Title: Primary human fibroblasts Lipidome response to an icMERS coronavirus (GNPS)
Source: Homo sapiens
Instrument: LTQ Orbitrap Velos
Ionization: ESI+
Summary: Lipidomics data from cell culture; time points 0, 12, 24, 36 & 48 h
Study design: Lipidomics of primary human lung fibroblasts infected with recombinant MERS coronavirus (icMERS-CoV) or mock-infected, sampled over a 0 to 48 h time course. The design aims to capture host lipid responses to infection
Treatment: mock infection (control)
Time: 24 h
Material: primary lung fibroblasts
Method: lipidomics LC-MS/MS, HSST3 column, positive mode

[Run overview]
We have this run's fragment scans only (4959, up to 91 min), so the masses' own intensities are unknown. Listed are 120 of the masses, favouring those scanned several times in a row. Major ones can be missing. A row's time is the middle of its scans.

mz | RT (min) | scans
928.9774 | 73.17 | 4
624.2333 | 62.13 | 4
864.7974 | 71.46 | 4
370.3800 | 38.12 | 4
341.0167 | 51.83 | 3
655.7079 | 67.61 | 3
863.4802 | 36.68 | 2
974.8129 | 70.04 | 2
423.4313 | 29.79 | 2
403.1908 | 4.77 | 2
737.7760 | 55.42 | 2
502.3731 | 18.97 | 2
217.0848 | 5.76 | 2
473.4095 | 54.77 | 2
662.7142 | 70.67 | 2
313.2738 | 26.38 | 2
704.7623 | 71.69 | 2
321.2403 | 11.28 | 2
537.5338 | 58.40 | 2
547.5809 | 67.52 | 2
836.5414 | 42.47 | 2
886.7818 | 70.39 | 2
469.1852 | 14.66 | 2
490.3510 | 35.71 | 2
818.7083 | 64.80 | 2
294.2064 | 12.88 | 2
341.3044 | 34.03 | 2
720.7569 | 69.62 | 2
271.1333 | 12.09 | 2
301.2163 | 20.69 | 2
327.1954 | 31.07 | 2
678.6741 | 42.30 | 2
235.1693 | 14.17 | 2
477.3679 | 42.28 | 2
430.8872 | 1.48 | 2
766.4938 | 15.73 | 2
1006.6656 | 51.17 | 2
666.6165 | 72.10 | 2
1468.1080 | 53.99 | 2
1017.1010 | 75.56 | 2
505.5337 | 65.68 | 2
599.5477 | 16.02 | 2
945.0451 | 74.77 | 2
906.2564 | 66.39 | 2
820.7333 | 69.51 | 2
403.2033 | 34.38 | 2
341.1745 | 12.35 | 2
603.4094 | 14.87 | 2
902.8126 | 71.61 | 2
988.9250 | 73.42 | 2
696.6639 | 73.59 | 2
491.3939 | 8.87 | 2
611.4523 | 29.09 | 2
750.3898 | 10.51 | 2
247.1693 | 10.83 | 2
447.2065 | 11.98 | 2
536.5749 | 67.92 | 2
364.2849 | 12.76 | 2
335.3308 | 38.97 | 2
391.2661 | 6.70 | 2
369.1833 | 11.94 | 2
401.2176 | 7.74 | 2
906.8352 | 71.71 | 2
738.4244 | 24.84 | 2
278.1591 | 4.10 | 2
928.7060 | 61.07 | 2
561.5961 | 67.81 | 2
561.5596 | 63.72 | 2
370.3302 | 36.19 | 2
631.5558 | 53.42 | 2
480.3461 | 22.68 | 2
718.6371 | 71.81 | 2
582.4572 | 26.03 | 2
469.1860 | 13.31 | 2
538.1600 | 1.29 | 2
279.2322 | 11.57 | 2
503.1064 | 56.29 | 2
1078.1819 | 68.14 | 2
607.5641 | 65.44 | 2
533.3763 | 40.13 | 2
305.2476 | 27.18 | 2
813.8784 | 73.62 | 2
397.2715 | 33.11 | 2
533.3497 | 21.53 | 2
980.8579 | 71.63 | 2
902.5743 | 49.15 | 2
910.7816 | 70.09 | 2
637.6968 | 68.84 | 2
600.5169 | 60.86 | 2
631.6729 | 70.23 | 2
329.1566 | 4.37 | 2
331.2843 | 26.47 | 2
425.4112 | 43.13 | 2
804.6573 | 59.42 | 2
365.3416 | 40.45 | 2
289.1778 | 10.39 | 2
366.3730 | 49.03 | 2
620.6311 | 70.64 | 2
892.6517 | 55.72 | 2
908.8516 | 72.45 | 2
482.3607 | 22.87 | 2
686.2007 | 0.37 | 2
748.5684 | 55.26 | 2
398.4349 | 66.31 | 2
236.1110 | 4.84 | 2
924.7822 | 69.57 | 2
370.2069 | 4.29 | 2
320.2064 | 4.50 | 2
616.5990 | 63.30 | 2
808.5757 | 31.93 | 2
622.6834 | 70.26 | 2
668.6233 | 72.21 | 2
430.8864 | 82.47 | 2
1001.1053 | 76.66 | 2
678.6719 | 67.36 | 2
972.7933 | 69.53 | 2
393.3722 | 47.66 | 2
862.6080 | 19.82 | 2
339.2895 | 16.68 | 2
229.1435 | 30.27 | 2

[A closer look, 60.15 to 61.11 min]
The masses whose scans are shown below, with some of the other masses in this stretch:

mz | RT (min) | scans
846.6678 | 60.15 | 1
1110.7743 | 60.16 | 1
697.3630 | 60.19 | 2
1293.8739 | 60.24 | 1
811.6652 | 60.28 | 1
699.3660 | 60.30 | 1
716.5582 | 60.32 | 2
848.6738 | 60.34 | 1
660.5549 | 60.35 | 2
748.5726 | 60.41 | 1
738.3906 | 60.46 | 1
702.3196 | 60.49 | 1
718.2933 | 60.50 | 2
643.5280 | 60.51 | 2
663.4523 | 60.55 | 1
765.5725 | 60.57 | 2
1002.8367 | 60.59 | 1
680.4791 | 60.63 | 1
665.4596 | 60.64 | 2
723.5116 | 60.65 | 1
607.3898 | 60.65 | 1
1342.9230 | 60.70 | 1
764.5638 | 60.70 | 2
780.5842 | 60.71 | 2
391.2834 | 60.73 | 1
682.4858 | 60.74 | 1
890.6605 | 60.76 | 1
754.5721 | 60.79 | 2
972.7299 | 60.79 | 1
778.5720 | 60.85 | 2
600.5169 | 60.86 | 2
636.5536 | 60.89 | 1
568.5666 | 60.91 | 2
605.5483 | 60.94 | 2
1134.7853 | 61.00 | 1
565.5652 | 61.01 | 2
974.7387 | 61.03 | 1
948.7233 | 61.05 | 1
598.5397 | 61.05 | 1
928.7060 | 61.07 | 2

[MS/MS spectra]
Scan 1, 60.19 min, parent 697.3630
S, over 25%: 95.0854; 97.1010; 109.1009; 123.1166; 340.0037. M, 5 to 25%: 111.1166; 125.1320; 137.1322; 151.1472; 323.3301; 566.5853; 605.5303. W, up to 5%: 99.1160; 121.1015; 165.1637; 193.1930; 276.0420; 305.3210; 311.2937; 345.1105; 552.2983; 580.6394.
By mass alone: 125.1320 C9H17+, 111.1166 C8H15+, 97.1010 C7H13+.

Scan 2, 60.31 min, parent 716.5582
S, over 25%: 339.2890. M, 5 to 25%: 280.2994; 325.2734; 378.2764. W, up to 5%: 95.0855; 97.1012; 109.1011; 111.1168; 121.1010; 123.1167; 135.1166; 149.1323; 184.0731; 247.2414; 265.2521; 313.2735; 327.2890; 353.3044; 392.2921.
Likely formula C40H78NO7P ([M+H]+, ion C40H79NO7P+).
Assigned peaks: 184.0731 = C5H15NO4P+ | 280.2994 = C19H38N+ | 325.2734 = C20H37O3+ | 339.2890 = C21H39O3+ | 353.3044 = C22H41O3+

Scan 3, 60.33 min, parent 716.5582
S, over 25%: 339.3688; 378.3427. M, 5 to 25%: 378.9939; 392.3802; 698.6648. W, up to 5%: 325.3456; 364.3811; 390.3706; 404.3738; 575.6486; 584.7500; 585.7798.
Ion formula C40H79NO7P+; adduct and structure open. A better scan would help confirm this.

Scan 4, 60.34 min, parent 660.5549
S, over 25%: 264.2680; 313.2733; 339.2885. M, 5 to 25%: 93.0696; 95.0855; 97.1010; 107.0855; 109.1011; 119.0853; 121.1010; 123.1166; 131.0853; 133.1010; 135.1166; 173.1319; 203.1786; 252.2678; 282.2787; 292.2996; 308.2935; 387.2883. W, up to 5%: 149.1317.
Ion formula C41H74NO5+; adduct and structure open.
Assigned peaks: 93.0696 = C7H9+ | 95.0855 = C7H11+ | 97.1010 = C7H13+ | 107.0855 = C8H11+ | 109.1011 = C8H13+ | 119.0853 = C9H11+ | 121.1010 = C9H13+ | 123.1166 = C9H15+ | 131.0853 = C10H11+ | 133.1010 = C10H13+ | 135.1166 = C10H15+ | 149.1317 = C11H17+ | 173.1319 = C13H17+ | 203.1786 = C15H23+ | 252.2678 = C17H34N+ | 264.2680 = C18H34N+ | 282.2787 = C18H36NO+ | 292.2996 = C20H38N+ | 308.2935 = C20H38NO+ | 313.2733 = C19H37O3+ | 339.2885 = C21H39O3+ | 387.2883 = C25H39O3+

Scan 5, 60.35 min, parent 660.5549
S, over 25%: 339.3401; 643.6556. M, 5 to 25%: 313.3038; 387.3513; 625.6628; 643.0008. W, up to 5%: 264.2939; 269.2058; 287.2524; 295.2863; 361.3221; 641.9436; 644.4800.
Ion formula C41H74NO5+; adduct and structure open. A better scan would help confirm this. Some main peaks are unassigned, so the spectrum may be mixed.

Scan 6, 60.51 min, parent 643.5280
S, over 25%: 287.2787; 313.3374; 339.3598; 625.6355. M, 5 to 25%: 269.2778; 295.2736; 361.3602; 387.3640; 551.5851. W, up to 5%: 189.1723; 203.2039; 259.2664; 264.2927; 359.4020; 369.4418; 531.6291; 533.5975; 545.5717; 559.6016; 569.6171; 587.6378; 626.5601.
Ion formula C41H71O5+; adduct and structure open. A better scan would help confirm this. Some main peaks are unassigned, so the spectrum may be mixed.

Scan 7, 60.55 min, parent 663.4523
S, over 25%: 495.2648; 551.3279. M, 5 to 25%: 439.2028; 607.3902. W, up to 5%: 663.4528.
[M+H]+ of C42H63O4P; probably Tris(2,4-di-tert-butylphenyl)phosphate, CC(C)(C)c1ccc(OP(=O)(Oc2ccc(C(C)(C)C)cc2C(C)(C)C)Oc2ccc(C(C)(C)C)cc2C(C)(C)C)c(C(C)(C)C)c1 or a near isomer.
Assigned peaks: 439.2028 = C26H32O4P+ | 495.2648 = C30H40O4P+ | 551.3279 = C34H48O4P+ | 607.3902 = C38H56O4P+ loss of C4H8 | 663.4528 = C42H64O4P+ (precursor)
Chance of each structure for C42H63O4P [M+H]+: Tris(2,4-di-tert-butylphenyl)phosphate, CC(C)(C)c1ccc(OP(=O)(Oc2ccc(C(C)(C)C)cc2C(C)(C)C)Oc2ccc(C(C)(C)C)cc2C(C)(C)C)c(C(C)(C)C)c1: 0.40 | tris(3,5-ditert-butylphenyl) phosphate, CC(C)(C)c1cc(OP(=O)(Oc2cc(C(C)(C)C)cc(C(C)(C)C)c2)Oc2cc(C(C)(C)C)cc(C(C)(C)C)c2)cc(C(C)(C)C)c1: 0.04 | none of these: 0.56

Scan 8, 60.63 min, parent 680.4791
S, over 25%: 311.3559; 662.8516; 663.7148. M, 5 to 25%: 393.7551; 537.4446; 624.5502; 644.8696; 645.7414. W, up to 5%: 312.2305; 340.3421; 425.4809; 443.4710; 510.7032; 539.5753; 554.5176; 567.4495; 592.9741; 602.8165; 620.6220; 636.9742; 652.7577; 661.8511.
Best ion formula, uncertain: C42H67NO4P+. Another ion of the same compound would help confirm this.

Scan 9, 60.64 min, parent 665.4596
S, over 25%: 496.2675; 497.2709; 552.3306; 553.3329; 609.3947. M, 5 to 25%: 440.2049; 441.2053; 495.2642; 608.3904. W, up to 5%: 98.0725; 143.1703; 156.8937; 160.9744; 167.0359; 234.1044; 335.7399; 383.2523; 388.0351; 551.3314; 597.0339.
Best ion formula, uncertain: C42H64O4P+. What was isolated is the M+2 isotope of that ion.

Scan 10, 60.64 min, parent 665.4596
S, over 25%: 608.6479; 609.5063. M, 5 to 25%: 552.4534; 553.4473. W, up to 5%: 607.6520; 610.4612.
Best ion formula, uncertain: C42H64O4P+. What was isolated is the M+2 isotope of that ion.

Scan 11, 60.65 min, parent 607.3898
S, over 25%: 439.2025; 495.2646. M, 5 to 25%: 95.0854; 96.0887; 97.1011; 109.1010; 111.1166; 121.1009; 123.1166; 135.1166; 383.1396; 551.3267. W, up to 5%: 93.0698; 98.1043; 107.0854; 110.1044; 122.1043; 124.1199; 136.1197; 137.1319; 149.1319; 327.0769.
Likely formula C38H55O4P ([M+H]+, ion C38H56O4P+).
Assigned peaks: 95.0854 = C7H11+ | 97.1011 = C7H13+ | 109.1010 = C8H13+ | 111.1166 = C8H15+ | 121.1009 = C9H13+ | 123.1166 = C9H15+ | 135.1166 = C10H15+ | 383.1396 = C22H24O4P+ | 439.2025 = C26H32O4P+ | 495.2646 = C30H40O4P+ | 551.3267 = C34H48O4P+ loss of C4H8
Chance of each structure for C38H55O4P [M+H]+: CC(C)(C)c1ccc(OP(=O)(Oc2ccc(C(C)(C)C)cc2C(C)(C)C)Oc2ccc(C(C)(C)C)cc2C(C)(C)C)cc1 (in silico): 0.15 | (2-tert-butylphenyl) bis(2,4-ditert-butylphenyl) phosphate, CC(C)(C)c1ccc(OP(=O)(Oc2ccccc2C(C)(C)C)Oc2ccc(C(C)(C)C)cc2C(C)(C)C)c(C(C)(C)C)c1: 0.04 | none of these: 0.81

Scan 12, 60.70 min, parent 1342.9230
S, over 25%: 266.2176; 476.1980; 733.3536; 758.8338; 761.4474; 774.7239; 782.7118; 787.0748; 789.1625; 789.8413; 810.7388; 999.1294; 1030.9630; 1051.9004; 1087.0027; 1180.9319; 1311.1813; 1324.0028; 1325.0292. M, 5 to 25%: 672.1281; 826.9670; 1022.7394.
Best ion formula, uncertain: C84H130NO8P2+. Another ion of the same compound would help confirm this. Some main peaks are unassigned, so the spectrum may be mixed.

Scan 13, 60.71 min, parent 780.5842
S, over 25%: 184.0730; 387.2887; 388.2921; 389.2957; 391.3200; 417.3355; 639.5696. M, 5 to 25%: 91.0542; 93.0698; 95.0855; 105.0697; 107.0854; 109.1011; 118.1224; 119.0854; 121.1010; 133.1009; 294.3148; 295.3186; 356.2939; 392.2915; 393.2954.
Best ion formula, uncertain: C45H83NO7P+.
Assigned peaks: 91.0542 = C7H7+ | 93.0698 = C7H9+ | 95.0855 = C7H11+ | 105.0697 = C8H9+ | 107.0854 = C8H11+ | 109.1011 = C8H13+ | 118.1224 = C6H16NO+ | 119.0854 = C9H11+ | 121.1010 = C9H13+ | 133.1009 = C10H13+ | 184.0730 = C5H15NO4P+ | 294.3148 = C20H40N+ | 356.2939 = C24H38NO+ | 387.2887 = C25H39O3+ | 391.3200 = C25H43O3+ | 393.2954 = C24H41O4+ | 417.3355 = C27H45O3+ | 639.5696 = C43H75O3+

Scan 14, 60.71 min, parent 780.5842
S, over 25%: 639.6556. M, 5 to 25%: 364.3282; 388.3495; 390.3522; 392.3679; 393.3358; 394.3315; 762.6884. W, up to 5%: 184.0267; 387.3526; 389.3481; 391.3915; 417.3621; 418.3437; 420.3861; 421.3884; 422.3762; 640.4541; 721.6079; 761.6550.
Best ion formula, uncertain: C45H83NO7P+. A better scan would help confirm this. Some main peaks are unassigned, so the spectrum may be mixed.

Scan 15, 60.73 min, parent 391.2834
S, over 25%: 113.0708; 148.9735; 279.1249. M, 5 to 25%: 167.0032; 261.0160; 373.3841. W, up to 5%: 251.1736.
Best ion formula, uncertain: C24H39O4+. A better scan would help confirm this. Some main peaks are unassigned, so the spectrum may be mixed.

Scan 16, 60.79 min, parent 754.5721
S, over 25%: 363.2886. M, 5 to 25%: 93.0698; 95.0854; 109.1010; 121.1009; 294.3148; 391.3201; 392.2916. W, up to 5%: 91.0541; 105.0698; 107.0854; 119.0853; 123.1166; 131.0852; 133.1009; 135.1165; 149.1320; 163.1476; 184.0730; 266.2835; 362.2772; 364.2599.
Best ion formula, uncertain: C43H81NO7P+. The call may need more than this one scan.
Assigned peaks: 93.0698 = C7H9+ | 95.0854 = C7H11+ | 109.1010 = C8H13+ | 121.1009 = C9H13+ | 294.3148 = C20H40N+ | 363.2886 = C23H39O3+ | 391.3201 = C25H43O3+

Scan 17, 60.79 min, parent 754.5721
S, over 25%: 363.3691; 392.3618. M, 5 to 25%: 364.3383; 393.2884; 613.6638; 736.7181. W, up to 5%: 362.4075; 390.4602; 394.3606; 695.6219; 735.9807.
Ion formula C43H81NO7P+; adduct and structure open. A better scan would help confirm this.

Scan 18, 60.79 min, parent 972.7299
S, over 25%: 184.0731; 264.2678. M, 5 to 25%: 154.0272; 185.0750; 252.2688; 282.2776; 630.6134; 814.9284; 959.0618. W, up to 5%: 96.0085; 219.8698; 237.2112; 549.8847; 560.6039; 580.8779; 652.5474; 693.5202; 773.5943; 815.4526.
Likely formula C54H101NO13 ([M+H]+, ion C54H102NO13+).
Assigned peaks: 252.2688 = C17H34N+ | 264.2678 = C18H34N+ | 282.2776 = C18H36NO+ | 630.6134 = C42H80NO2+ | 652.5474 = C39H74NO6+ | 693.5202 = C37H73O11+

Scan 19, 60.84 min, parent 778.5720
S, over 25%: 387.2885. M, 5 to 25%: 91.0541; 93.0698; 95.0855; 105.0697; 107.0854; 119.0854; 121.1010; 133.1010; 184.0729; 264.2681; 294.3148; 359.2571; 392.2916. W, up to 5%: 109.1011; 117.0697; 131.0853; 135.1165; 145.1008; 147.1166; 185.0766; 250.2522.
Ion formula C45H81NO7P+; adduct and structure open. Likely class: Glycerophospholipids. A better scan would help confirm this.
Assigned peaks: 91.0541 = C7H7+ | 93.0698 = C7H9+ | 95.0855 = C7H11+ | 105.0697 = C8H9+ | 107.0854 = C8H11+ | 119.0854 = C9H11+ | 121.1010 = C9H13+ | 131.0853 = C10H11+ | 133.1010 = C10H13+ | 184.0729 = C5H15NO4P+ | 264.2681 = C18H34N+ | 294.3148 = C20H40N+ | 359.2571 = C23H35O3+ | 387.2885 = C25H39O3+

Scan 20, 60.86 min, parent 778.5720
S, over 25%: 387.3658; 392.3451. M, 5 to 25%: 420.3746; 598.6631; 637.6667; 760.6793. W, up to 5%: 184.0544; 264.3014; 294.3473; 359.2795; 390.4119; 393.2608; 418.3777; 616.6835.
Ion formula C45H81NO7P+; adduct and structure open. A better scan would help confirm this.

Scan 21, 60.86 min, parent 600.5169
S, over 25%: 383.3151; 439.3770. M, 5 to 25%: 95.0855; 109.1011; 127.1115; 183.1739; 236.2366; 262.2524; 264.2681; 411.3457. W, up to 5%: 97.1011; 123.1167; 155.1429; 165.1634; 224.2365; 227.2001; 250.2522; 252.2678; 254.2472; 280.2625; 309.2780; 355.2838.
triacylglycerol; TG 32:0; C35H66O6; [M+NH4]+. Sum composition; the individual chains are not resolved.
Assigned peaks: 95.0855 = C7H11+ | 109.1011 = C8H13+ | 127.1115 = C8H15O+ | 183.1739 = C12H23O+ | 236.2366 = C16H30N+ | 262.2524 = C18H32N+ | 264.2681 = C18H34N+ | 383.3151 = C23H43O4+ | 411.3457 = C25H47O4+ | 439.3770 = C27H51O4+

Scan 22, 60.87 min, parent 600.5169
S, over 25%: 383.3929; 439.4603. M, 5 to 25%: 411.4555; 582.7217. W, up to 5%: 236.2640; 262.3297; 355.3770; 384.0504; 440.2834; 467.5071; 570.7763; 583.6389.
Ion formula C35H70NO6+; adduct and structure open. A better scan would help confirm this. Some main peaks are unassigned, so the spectrum may be mixed.

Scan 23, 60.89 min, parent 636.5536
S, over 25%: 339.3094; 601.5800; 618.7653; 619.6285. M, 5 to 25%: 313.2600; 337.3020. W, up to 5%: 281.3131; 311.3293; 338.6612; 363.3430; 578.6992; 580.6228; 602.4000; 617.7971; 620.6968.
Likely inorganic or metal-containing ion.

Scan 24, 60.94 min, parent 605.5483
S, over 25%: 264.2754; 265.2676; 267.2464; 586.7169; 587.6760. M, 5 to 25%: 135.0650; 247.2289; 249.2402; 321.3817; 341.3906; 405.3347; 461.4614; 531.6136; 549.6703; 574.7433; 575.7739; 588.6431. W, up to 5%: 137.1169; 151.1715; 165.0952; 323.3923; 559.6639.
Best ion formula, uncertain: C39H73O4+. A better scan would help confirm this.

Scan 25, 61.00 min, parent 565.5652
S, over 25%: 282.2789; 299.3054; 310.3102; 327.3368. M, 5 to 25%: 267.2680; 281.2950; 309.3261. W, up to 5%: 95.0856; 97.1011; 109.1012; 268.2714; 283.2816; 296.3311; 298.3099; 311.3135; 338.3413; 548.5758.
Tentatively N-[2-(hexadecanoylamino)ethyl]octadecanamide, CCCCCCCCCCCCCCCCCC(=O)NCCNC(=O)CCCCCCCCCCCCCCC or a related isomer (C36H72N2O2, [M+H]+).
Assigned peaks: 267.2680 = C18H35O+ | 281.2950 = C18H37N2+ | 282.2789 = C18H36NO+ | 299.3054 = C18H39N2O+ | 309.3261 = C20H41N2+ | 310.3102 = C20H40NO+ | 327.3368 = C20H43N2O+ | 338.3413 = C22H44NO+
Chance of each structure for C36H72N2O2 [M+H]+: N-[2-(hexadecanoylamino)ethyl]octadecanamide, CCCCCCCCCCCCCCCCCC(=O)NCCNC(=O)CCCCCCCCCCCCCCC: 0.43 | none of these: 0.57

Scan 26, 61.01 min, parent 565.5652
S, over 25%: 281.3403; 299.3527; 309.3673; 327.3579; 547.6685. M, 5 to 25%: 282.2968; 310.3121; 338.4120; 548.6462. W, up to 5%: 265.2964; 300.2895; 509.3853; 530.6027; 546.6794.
Ion formula C36H73N2O2+; adduct and structure open. A better scan would help confirm this. Some main peaks are unassigned, so the spectrum may be mixed.

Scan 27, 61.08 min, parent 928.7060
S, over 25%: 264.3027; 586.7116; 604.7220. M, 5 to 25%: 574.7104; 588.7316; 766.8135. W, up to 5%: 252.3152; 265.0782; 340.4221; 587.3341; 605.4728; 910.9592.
Ion formula C52H98NO12+; adduct and structure open. A better scan would help confirm this.

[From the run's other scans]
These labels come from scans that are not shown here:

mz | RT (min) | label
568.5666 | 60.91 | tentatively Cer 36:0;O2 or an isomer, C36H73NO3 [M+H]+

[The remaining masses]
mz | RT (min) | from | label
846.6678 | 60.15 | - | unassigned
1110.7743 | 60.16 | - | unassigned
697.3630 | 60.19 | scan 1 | unassigned
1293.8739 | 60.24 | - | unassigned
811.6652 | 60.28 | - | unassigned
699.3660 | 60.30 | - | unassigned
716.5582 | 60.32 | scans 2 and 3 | probably C40H78NO7P [M+H]+
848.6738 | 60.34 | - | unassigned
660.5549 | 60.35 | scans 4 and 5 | C41H74NO5+
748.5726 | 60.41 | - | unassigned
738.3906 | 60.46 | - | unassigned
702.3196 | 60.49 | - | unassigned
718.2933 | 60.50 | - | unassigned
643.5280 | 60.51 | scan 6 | probably C41H71O5+ (the spectrum may be mixed)
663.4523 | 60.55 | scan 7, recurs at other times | likely Tris(2,4-di-tert-butylphenyl)phosphate or an isomer, C42H63O4P [M+H]+, usually a lab contaminant (perhaps background, or a peak's tail)
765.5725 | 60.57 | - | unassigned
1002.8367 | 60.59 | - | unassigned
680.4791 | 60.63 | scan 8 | tentatively C42H67NO4P+
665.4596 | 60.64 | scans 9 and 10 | perhaps an isotope peak of C42H64O4P+
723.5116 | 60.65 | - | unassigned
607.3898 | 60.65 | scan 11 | probably C38H55O4P [M+H]+
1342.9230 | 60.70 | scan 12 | tentatively C84H130NO8P2+ (the spectrum may be mixed)
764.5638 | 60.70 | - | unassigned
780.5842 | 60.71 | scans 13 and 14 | tentatively C45H83NO7P+
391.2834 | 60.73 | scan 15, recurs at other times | tentatively C24H39O4+ (the spectrum may be mixed) (perhaps background, or a peak's tail)
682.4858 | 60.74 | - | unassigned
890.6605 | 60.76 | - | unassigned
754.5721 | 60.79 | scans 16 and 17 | tentatively C43H81NO7P+
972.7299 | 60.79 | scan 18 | probably C54H101NO13 [M+H]+
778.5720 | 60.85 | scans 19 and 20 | probably C45H81NO7P+
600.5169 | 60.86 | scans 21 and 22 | TG 32:0, C35H66O6 [M+NH4]+
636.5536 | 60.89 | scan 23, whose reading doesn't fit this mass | unassigned
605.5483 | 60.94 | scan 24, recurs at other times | tentatively C39H73O4+ (perhaps background, or a peak's tail)
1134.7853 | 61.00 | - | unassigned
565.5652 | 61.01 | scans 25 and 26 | tentatively N-[2-(hexadecanoylamino)ethyl]octadecanamide or an isomer, C36H72N2O2 [M+H]+, usually a lab contaminant
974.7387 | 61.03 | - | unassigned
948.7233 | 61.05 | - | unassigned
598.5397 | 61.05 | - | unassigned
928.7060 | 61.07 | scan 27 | probably C52H98NO12+